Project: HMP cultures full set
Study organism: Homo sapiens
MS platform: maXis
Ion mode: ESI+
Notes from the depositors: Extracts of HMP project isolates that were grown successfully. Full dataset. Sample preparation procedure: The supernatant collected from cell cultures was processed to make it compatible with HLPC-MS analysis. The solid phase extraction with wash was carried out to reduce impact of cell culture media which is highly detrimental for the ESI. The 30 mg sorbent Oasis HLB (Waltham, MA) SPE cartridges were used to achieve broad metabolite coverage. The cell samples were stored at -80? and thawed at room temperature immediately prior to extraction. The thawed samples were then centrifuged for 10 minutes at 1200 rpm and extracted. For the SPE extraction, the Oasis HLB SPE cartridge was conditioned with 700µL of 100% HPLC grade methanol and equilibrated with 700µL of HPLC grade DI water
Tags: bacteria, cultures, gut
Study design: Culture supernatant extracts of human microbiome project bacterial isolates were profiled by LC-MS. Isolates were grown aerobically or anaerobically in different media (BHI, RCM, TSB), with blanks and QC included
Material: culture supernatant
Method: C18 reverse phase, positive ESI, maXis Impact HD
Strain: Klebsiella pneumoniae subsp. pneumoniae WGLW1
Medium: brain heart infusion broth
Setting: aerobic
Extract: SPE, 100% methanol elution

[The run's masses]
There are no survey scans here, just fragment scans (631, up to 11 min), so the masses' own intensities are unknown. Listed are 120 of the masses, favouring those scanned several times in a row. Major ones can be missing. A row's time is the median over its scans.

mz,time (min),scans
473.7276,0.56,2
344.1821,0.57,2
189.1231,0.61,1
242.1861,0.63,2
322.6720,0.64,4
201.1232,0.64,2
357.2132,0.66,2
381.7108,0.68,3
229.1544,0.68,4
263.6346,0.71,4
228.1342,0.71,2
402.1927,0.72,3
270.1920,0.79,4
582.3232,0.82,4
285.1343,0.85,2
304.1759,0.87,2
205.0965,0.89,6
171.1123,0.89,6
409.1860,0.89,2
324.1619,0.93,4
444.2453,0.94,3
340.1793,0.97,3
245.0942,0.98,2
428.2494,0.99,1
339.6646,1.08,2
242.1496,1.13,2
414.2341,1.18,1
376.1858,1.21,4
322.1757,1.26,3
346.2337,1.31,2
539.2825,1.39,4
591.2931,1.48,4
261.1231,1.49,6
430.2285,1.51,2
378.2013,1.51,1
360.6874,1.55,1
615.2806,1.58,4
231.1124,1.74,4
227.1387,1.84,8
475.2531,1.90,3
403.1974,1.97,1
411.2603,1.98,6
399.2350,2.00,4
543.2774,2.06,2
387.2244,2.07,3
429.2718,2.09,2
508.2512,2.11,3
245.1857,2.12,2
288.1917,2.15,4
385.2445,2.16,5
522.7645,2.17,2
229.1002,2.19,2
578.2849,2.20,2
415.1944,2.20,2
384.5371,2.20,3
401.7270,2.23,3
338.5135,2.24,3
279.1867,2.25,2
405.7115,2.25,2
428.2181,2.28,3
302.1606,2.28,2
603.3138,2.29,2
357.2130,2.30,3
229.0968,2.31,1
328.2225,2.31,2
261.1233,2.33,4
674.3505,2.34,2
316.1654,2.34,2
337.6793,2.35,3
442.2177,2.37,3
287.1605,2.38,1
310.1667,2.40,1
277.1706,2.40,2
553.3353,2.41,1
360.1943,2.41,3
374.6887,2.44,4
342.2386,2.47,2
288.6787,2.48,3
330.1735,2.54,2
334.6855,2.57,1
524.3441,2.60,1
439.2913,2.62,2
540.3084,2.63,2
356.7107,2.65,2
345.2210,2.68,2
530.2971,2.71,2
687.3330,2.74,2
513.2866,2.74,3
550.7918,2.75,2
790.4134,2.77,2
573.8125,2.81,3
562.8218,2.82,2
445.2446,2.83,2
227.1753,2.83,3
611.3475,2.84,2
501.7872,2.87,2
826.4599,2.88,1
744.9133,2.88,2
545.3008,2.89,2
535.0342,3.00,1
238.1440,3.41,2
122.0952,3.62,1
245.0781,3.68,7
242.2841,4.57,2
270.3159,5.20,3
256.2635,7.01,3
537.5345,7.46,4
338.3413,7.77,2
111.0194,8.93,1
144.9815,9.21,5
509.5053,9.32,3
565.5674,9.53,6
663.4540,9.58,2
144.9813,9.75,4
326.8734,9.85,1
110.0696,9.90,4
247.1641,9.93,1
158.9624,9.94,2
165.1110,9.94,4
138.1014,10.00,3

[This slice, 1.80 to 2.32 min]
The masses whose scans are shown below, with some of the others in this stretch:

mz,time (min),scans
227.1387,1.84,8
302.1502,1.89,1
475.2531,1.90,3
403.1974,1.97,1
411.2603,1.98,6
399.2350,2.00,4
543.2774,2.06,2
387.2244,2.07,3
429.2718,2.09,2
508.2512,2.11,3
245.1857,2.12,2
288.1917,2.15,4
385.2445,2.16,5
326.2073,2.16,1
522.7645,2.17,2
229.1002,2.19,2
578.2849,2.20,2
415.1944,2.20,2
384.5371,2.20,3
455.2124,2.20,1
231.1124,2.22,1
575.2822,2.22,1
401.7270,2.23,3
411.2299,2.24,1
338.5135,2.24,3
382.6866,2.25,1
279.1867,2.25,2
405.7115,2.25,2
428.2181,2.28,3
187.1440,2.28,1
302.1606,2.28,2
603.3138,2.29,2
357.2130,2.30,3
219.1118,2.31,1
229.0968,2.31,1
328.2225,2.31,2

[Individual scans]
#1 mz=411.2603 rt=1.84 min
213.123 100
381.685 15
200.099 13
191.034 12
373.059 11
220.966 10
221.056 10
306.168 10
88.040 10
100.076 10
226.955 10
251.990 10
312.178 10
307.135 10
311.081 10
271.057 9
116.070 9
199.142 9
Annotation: Ion formula probably C20H35N4O5+.
Peak assignments:
88.040: C3H6NO2+
100.076: C5H10NO+
116.070: C5H10NO2+
199.142: C10H19N2O2+
213.123: C10H17N2O3+
221.056: C10H9N2O4+
312.178: C16H26NO5+ (loss of C4H9N3)
Chance of each structure for C20H34N4O5 [M+H]+:
CC(C)C(N)C(=O)NC(C(=O)N1CCCC1C(=O)N1CCCC1C(=O)O)C(C)C, p=0.15
something else, p=0.85

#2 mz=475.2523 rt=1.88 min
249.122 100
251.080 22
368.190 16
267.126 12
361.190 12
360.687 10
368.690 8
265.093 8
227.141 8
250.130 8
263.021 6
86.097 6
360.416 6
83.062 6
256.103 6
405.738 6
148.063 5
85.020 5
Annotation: Ion formula C22H36N4NaO6+; adduct and structure open. This scan alone may not settle the call.
Peak assignments:
86.097: C5H12N+
250.130: C14H17N3Na+
265.093: C11H13N4O4+

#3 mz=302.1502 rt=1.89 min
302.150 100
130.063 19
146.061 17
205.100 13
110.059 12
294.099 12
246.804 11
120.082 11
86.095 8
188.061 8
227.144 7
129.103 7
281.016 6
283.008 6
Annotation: Likely formula C16H19N3O3 ([M+H]+, ion C16H20N3O3+). This scan alone may not settle the call.
Peak assignments:
86.095: C5H12N+
110.059: C6H8NO+
129.103: C6H13N2O+
146.061: C9H8NO+
188.061: C15H8+•
302.150: precursor
Chance of each structure for C16H19N3O3 [M+H]+:
prolyltryptophan, O=C(O)C(Cc1c[nH]c2ccccc12)NC(=O)C1CCCN1, p=0.31
something else, p=0.69

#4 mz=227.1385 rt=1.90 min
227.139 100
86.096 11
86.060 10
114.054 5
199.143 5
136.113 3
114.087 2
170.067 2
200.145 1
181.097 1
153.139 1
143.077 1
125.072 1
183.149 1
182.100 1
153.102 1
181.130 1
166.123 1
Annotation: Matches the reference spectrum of cyclo(L-Leu-L-4-Hyp). Formula C11H18N2O3, ion [M+H]+, structure CC(C)CC1NC(=O)C2CC(O)CN2C1=O. Stereochemistry is not determined. Belongs to Carboxylic acids and derivatives.
Peak assignments:
86.060: C4H8NO+
86.096: C5H12N+
114.054: C5H8NO2+
136.113: C9H14N+ (loss of C2H5NO3)
153.139: C9H17N2+ (loss of C2H2O3)
199.143: C10H19N2O2+ (loss of CO)
227.139: precursor

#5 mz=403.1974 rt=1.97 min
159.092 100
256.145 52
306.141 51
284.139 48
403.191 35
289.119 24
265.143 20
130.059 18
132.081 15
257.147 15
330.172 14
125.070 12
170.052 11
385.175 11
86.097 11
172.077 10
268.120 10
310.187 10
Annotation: Ion formula probably C20H27N4O5+.
Peak assignments:
86.097: C5H12N+
125.070: C6H9N2O+
132.081: C9H10N+
159.092: C10H11N2+
256.145: C15H18N3O+
268.120: C16H16N2O2+•
284.139: C16H18N3O2+
289.119: C15H17N2O4+
330.172: C19H24NO4+ (loss of CH3N3O)
Chance of each structure for C20H26N4O5 [M+H]+:
CC(O)C(NC(=O)C(Cc1c[nH]c2ccccc12)NC(=O)C1CCCN1)C(=O)O, p=0.29
CC(O)C(NC(=O)C1CCCN1C(=O)C(N)Cc1c[nH]c2ccccc12)C(=O)O, p=0.16
something else, p=0.55

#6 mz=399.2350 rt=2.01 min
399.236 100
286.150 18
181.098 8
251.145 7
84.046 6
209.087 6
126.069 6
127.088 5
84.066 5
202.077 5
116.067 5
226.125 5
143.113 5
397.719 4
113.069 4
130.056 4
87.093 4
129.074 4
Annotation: Ion formula probably C17H31N6O5+. This scan alone may not settle the call.

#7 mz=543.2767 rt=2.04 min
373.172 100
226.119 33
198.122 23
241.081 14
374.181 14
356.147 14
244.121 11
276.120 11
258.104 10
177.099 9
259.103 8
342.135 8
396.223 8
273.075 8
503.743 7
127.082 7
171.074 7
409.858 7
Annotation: Likely formula C23H38N6O9 ([M+H]+, ion C23H39N6O9+). This scan alone may not settle the call.
Peak assignments:
198.122: C9H16N3O2+
244.121: C14H16N2O2+•
258.104: C5H16N5O7+
356.147: C20H22NO5+
374.181: C17H28NO8+

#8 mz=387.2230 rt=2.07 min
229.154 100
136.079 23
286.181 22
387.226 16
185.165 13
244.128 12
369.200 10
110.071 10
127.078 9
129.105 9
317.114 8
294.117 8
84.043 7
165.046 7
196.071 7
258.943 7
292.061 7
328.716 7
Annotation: Ion formula probably C17H31N4O6+.
Peak assignments:
110.071: C5H8N3+
185.165: C10H21N2O+
196.071: C8H10N3O3+
229.154: C11H21N2O3+
244.128: C10H18N3O4+
387.226: precursor

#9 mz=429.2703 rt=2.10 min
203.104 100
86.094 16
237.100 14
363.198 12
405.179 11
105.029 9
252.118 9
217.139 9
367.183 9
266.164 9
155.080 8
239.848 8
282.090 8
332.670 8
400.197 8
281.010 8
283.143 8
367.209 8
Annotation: Ion formula probably C20H37N4O6+.
Peak assignments:
105.029: C2H5N2O3+
155.080: C7H11N2O2+
203.104: C11H13N3O+•
237.100: C12H15NO4+•
252.118: C8H18N3O6+
266.164: C17H20N3+
283.143: C17H19N2O2+

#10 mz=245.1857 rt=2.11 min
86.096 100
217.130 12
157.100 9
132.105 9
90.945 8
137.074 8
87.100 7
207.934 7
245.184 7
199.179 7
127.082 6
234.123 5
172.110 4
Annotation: [M+H]+ of C12H24N2O3; a weak lead is Leucylleucine, CC(C)CC(N)C(=O)NC(CC(C)C)C(=O)O or something close to it. Class: Carboxylic acids and derivatives. This scan alone may not settle the call.
Peak assignments:
86.096: C5H12N+
199.179: C11H23N2O+ (loss of CH2O2)
245.184: precursor
Chance of each structure for C12H24N2O3 [M+H]+:
Leucylleucine, CC(C)CC(N)C(=O)NC(CC(C)C)C(=O)O, p=0.35
H-Leu-Ile-OH, CCC(C)C(NC(=O)C(N)CC(C)C)C(=O)O, p=0.04
something else, p=0.61

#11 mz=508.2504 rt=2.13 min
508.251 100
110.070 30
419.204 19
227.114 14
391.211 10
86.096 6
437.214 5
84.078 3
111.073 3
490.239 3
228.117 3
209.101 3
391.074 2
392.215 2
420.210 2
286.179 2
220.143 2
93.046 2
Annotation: Likely formula C22H33N7O7 ([M+H]+, ion C22H34N7O7+). Class: Polypeptides.
Peak assignments:
86.096: C5H12N+
110.070: C5H8N3+
227.114: C9H15N4O3+
419.204: C19H27N6O5+ (loss of C3H7NO2)
437.214: C19H29N6O6+ (loss of C3H5NO)
490.239: C22H32N7O6+ (loss of H2O)
508.251: precursor
Chance of each structure for C22H33N7O7 [M+H]+:
CC(C)CC(NC(=O)CNC(=O)C1CCC(=O)N1)C(=O)NC(Cc1cnc[nH]1)C(=O)NC(C)C(=O)O (in silico), p=0.12
CCC(C)C(NC(=O)CNC(=O)C1CCC(=O)N1)C(=O)NC(Cc1cnc[nH]1)C(=O)NC(C)C(=O)O (in silico), p=0.07
something else, p=0.81

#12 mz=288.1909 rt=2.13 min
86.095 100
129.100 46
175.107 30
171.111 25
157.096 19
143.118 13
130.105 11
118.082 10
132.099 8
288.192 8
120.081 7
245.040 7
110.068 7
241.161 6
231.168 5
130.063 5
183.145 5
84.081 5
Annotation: Likely formula C13H25N3O4 ([M+H]+, ion C13H26N3O4+). This scan alone may not settle the call.
Peak assignments:
84.081: C5H10N+
86.095: C5H12N+
120.081: C8H10N+
143.118: C7H15N2O+
157.096: C7H13N2O2+
175.107: C7H15N2O3+
231.168: C11H23N2O3+ (loss of C2H3NO)
288.192: precursor
Chance of each structure for C13H25N3O4 [M+H]+:
Gly-Val-Ile, CCC(C)C(NC(=O)C(NC(=O)CN)C(C)C)C(=O)O, p=0.07
Gly-Val-Leu, CC(C)CC(NC(=O)C(NC(=O)CN)C(C)C)C(=O)O, p=0.05
something else, p=0.88

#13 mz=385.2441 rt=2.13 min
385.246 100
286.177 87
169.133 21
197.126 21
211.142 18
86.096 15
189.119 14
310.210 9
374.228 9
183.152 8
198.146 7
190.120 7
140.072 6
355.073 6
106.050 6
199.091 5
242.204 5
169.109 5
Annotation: Ion formula probably C18H33N4O5+.
Peak assignments:
86.096: C5H12N+
106.050: C3H8NO3+
169.133: C9H17N2O+
211.142: C11H19N2O2+
310.210: C16H28N3O3+ (loss of C2H5NO2)
385.246: precursor

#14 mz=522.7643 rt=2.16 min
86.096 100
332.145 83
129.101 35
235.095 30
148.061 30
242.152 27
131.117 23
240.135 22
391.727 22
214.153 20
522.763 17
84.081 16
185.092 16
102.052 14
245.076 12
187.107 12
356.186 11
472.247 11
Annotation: Low-mass fragments fit 86.096 C5H12N+, 84.081 C5H10N+.

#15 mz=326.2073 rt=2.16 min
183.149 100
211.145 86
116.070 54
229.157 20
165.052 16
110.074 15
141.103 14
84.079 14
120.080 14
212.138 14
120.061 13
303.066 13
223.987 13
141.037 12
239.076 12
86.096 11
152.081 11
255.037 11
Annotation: Likely formula C16H27N3O4 ([M+H]+, ion C16H28N3O4+).
Peak assignments:
86.096: C5H12N+
116.070: C5H10NO2+
120.080: C8H10N+
141.103: C7H13N2O+
152.081: C7H10N3O+
165.052: C7H7N3O2+•
183.149: C10H19N2O+
211.145: C11H19N2O2+
212.138: C10H18N3O2+
229.157: C14H19N3+•
Chance of each structure for C16H27N3O4 [M+H]+:
Pro-Leu-Pro, CC(C)CC(NC(=O)C1CCCN1)C(=O)N1CCCC1C(=O)O, p=0.29
Pro-Ile-Pro, CCC(C)C(NC(=O)C1CCCN1)C(=O)N1CCCC1C(=O)O, p=0.27
something else, p=0.44

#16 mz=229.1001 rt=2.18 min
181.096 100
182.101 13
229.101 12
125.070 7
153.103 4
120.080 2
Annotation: [M+H]+ of C10H16N2O2S; a weak lead is cyclo(methionylpropyl), CSCCC1NC(=O)C2CCCN2C1=O or something close to it.
Peak assignments:
125.070: C6H9N2O+
181.096: C9H13N2O2+ (loss of CH4S)
229.101: precursor

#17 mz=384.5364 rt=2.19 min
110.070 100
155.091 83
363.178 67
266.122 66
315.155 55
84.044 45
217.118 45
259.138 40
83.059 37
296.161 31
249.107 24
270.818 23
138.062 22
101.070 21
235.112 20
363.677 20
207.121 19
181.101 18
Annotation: Low-mass fragments fit 101.070 C4H9N2O+, 84.044 C4H6NO+.

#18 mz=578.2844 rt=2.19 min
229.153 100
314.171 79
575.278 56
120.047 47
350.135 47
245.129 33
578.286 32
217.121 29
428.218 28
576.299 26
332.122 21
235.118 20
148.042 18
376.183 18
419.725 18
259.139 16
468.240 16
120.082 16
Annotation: Likely formula C24H43N5O9S ([M+H]+, ion C24H44N5O9S+).
Peak assignments:
120.047: C4H10NOS+
148.042: C5H10NO2S+
217.121: C14H17O2+
229.153: C11H21N2O3+
245.129: C14H17N2O2+
259.139: C10H19N4O4+
332.122: C8H22N5O7S+
468.240: C21H34N5O7+
578.286: precursor
Chance of each structure for C24H43N5O9S [M+H]+:
CC(C)CC(NC(=O)C1CCCN1C(=O)C(CCS(C)=O)NC(=O)C(NC(=O)C(N)C(C)O)C(C)O)C(=O)O (in silico), p=0.07
CCC(C)C(NC(=O)C1CCCN1C(=O)C(CCS(C)=O)NC(=O)C(NC(=O)C(N)C(C)O)C(C)O)C(=O)O (in silico), p=0.03
something else, p=0.90

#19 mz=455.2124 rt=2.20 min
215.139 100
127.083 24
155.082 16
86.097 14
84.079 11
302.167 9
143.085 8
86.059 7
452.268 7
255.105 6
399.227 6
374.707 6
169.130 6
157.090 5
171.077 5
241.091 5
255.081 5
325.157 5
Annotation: Ion formula probably C20H31N4O8+. This scan alone may not settle the call.
Peak assignments:
86.059: C4H8NO+
86.097: C5H12N+
143.085: C11H11+
155.082: C7H11N2O2+
171.077: C7H11N2O3+
215.139: C10H19N2O3+
255.081: C7H15N2O8+

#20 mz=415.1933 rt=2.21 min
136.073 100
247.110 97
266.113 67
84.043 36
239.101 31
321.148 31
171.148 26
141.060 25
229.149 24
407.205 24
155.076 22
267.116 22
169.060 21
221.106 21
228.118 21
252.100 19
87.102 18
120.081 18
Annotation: Low-mass fragments fit 120.081 C8H10N+.

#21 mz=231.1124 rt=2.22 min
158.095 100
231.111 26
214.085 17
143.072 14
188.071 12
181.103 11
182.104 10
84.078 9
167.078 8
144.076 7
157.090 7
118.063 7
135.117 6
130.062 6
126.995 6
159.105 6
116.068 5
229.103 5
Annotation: Ion formula C13H15N2O2+; adduct and structure open. Much of the strong signal is not assigned to this ion.

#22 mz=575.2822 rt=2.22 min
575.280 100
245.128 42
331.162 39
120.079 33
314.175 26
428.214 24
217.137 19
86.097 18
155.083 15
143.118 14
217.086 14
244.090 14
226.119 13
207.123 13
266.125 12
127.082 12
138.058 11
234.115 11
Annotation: [M+H]+ of C27H38N6O8; a weak lead is NC(=O)CCC(NC(=O)C1CCCN1C(=O)C1CCCN1C(=O)C(N)Cc1ccccc1)C(=O)NC(CO)C(=O)O or something close to it. Class: Polypeptides. This scan alone may not settle the call.
Peak assignments:
86.097: C5H12N+
143.118: C7H15N2O+
217.086: C13H13O3+
226.119: C10H16N3O3+
234.115: C16H14N2+•
245.128: C14H17N2O2+
266.125: C11H16N5O3+
314.175: C19H24NO3+
575.280: precursor

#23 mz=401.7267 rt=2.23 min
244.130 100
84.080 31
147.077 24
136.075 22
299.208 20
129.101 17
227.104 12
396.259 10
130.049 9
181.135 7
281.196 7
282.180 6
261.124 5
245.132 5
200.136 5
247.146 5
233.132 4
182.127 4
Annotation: Low-mass fragments fit 130.049 C5H8NO3+, 84.080 C5H10N+.

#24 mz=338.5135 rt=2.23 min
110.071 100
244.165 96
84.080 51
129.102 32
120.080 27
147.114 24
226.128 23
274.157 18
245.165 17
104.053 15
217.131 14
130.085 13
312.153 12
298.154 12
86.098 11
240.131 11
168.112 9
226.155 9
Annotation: Low-mass fragments fit 120.080 C8H10N+, 84.080 C5H10N+.

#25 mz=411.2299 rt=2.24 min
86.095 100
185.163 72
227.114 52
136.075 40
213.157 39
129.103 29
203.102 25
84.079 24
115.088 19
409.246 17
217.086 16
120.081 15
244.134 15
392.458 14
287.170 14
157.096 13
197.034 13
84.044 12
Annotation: Low-mass fragments fit 129.103 C6H13N2O+, 120.081 C8H10N+, 86.095 C5H12N+, 84.044 C4H6NO+.

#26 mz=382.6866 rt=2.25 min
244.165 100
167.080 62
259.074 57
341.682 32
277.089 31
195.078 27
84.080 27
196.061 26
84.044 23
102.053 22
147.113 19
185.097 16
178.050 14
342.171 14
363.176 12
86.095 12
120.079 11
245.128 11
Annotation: Low-mass fragments fit 86.095 C5H12N+, 84.080 C5H10N+, 84.044 C4H6NO+.

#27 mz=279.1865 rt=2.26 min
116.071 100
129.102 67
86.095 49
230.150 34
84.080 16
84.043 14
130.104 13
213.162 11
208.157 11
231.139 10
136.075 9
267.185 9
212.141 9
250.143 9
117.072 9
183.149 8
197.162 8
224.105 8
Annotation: Ion formula probably C19H23N2+. This scan alone may not settle the call. Much of the strong signal is not assigned to this ion.

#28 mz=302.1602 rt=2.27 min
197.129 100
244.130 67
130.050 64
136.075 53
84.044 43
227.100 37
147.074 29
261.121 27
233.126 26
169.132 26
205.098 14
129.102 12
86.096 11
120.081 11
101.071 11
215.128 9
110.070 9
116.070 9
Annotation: Low-mass fragments fit 130.050 C5H8NO3+, 120.081 C8H10N+, 116.070 C5H10NO2+, 101.071 C4H9N2O+, 86.096 C5H12N+, 84.044 C4H6NO+.

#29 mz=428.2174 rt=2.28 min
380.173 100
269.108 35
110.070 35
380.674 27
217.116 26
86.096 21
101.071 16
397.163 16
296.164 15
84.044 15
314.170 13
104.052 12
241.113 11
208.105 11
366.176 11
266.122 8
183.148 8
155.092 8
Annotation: Low-mass fragments fit 101.071 C4H9N2O+, 86.096 C5H12N+, 84.044 C4H6NO+.

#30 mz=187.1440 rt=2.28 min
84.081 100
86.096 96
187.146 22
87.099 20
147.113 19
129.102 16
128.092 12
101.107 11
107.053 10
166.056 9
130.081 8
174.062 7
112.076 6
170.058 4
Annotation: Likely formula C9H18N2O2 ([M+H]+, ion C9H19N2O2+). Class: Carboxylic acids and derivatives.
Peak assignments:
84.081: C5H10N+
86.096: C5H12N+
101.107: C5H13N2+ (loss of C4H6O2)
112.076: C6H10NO+ (loss of C3H9NO)
129.102: C6H13N2O+ (loss of C3H6O)
147.113: C6H15N2O2+ (loss of C3H4)

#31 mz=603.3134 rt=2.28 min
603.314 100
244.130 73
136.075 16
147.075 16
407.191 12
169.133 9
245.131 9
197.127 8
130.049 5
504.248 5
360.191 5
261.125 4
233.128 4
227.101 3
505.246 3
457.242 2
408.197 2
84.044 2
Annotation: [M+H]+ of C29H42N6O8; probably CC(C)C(N)C(=O)N1CCCC1C(=O)NC(Cc1ccc(O)cc1)C(=O)N1CCCC1C(=O)NC(CCC(N)=O)C(=O)O or a near isomer. Class: Polypeptides.
Peak assignments:
130.049: C5H8NO3+
136.075: C8H10NO+
169.133: C9H17N2O+
197.127: C10H17N2O2+
227.101: C10H15N2O4+
233.128: C13H17N2O2+
360.191: C19H26N3O4+
407.191: C19H27N4O6+
603.314: precursor

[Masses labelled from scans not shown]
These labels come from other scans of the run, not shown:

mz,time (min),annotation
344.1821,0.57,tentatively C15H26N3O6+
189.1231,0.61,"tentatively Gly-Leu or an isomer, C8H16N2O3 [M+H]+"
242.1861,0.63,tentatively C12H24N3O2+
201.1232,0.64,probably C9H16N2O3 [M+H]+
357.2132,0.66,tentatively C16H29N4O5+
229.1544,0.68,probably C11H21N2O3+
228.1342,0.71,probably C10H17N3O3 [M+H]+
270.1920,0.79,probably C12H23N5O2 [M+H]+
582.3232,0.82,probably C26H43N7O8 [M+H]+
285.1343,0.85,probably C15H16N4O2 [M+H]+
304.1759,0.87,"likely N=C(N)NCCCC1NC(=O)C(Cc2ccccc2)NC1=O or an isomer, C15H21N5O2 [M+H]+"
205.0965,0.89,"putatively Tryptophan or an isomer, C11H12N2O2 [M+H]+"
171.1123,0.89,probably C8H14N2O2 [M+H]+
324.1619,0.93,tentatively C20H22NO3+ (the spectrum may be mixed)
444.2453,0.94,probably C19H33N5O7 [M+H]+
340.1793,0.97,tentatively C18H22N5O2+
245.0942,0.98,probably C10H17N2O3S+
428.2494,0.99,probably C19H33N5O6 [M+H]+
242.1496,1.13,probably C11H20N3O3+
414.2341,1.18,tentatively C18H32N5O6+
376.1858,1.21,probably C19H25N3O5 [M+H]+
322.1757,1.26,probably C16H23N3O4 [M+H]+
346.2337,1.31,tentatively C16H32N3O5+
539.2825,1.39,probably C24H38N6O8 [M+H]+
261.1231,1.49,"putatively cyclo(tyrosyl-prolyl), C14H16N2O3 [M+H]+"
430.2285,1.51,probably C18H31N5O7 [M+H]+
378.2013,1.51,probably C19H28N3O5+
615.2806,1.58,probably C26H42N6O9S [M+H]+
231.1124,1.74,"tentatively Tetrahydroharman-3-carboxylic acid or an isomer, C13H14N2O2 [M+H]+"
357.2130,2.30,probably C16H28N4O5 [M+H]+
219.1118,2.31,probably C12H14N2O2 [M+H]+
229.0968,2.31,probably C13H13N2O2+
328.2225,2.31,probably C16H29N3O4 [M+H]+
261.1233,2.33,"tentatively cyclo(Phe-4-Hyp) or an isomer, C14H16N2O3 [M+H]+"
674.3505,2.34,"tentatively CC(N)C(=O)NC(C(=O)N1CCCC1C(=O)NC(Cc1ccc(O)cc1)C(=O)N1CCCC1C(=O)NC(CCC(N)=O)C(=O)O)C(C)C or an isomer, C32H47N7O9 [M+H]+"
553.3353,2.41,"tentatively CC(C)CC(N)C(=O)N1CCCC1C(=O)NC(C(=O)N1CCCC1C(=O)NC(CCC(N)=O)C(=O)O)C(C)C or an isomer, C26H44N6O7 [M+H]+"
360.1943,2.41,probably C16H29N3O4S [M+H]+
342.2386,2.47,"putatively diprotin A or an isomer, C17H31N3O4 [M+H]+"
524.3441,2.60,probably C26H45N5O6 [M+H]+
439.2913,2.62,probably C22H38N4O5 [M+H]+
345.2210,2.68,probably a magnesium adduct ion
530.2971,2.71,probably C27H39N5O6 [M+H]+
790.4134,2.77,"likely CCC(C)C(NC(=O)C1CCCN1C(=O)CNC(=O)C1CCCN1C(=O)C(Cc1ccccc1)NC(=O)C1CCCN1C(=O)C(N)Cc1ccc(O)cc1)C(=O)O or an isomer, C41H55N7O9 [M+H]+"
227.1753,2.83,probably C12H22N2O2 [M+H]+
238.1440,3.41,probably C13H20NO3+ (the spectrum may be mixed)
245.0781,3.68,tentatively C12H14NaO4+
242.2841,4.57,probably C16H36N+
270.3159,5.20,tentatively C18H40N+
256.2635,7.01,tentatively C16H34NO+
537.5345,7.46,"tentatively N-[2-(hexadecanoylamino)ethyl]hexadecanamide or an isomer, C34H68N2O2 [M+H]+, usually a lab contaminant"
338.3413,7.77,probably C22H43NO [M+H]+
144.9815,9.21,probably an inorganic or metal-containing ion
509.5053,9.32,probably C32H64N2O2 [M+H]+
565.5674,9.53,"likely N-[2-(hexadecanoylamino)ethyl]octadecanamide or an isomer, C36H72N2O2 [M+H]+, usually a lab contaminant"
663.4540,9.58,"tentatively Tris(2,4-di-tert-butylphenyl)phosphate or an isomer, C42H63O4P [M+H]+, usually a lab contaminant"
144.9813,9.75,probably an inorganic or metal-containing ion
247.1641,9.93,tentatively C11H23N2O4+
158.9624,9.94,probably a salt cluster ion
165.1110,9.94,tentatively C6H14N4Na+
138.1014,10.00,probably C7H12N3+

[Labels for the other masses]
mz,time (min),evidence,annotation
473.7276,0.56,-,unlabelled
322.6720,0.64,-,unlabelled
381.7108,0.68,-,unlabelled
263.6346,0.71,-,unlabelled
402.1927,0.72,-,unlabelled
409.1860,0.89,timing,probably [2M+H]+ of the molecule that gives 205.0965 (putatively Tryptophan or an isomer)
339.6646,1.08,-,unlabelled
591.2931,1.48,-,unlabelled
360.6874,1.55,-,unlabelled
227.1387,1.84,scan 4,"putatively cyclo(L-Leu-L-4-Hyp) or an isomer, C11H18N2O3 [M+H]+"
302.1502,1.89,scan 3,probably C16H19N3O3 [M+H]+
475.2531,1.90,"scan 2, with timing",probably [2M+Na]+ of the molecule that gives 227.1387 (putatively cyclo(L-Leu-L-4-Hyp) or an isomer)
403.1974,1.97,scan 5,tentatively C20H27N4O5+
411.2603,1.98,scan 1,tentatively C20H35N4O5+
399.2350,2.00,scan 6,tentatively C17H31N6O5+
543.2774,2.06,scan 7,probably C23H38N6O9 [M+H]+
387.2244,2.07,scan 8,tentatively C17H31N4O6+
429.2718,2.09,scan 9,tentatively C20H37N4O6+
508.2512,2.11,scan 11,probably C22H33N7O7 [M+H]+
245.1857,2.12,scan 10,"tentatively Leucylleucine or an isomer, C12H24N2O3 [M+H]+"
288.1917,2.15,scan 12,probably C13H25N3O4 [M+H]+
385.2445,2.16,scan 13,tentatively C18H33N4O5+
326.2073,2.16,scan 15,probably C16H27N3O4 [M+H]+
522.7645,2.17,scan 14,unlabelled
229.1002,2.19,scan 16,"tentatively cyclo(methionylpropyl) or an isomer, C10H16N2O2S [M+H]+"
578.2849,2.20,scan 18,probably C24H43N5O9S [M+H]+
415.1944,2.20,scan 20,unlabelled
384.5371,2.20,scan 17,unlabelled
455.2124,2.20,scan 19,tentatively C20H31N4O8+
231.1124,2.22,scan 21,probably C13H15N2O2+ (the spectrum may be mixed)
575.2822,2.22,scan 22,"tentatively NC(=O)CCC(NC(=O)C1CCCN1C(=O)C1CCCN1C(=O)C(N)Cc1ccccc1)C(=O)NC(CO)C(=O)O or an isomer, C27H38N6O8 [M+H]+"
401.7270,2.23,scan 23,unlabelled
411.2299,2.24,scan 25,unlabelled
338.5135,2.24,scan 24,unlabelled
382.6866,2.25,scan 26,unlabelled
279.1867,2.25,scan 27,tentatively C19H23N2+ (the spectrum may be mixed)
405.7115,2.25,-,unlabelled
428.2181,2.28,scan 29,unlabelled
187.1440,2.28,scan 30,probably C9H18N2O2 [M+H]+
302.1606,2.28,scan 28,unlabelled
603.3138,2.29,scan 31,"likely CC(C)C(N)C(=O)N1CCCC1C(=O)NC(Cc1ccc(O)cc1)C(=O)N1CCCC1C(=O)NC(CCC(N)=O)C(=O)O or an isomer, C29H42N6O8 [M+H]+"
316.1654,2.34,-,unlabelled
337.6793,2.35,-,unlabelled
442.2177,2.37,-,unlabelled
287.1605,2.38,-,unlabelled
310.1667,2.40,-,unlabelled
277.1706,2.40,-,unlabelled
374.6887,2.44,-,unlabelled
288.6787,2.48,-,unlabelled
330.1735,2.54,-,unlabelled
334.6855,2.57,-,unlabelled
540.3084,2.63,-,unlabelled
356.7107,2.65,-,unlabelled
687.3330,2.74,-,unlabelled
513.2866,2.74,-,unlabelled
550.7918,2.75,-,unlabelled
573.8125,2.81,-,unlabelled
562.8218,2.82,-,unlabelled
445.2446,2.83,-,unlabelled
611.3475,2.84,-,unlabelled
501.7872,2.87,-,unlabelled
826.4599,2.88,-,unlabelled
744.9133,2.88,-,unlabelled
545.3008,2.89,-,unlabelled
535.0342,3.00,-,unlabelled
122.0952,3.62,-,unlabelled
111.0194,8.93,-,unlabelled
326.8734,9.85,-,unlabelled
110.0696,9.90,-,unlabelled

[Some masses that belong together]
- At 0.89 min, 2 masses probably come from one molecule, putatively Tryptophan or an isomer (C11H12N2O2): 205.0965 [M+H]+ and 409.1860 [2M+H]+.
- At 1.84 min, 2 masses probably come from one molecule, putatively cyclo(L-Leu-L-4-Hyp) or an isomer (C11H18N2O3): 227.1387 [M+H]+ and 475.2531 [2M+Na]+.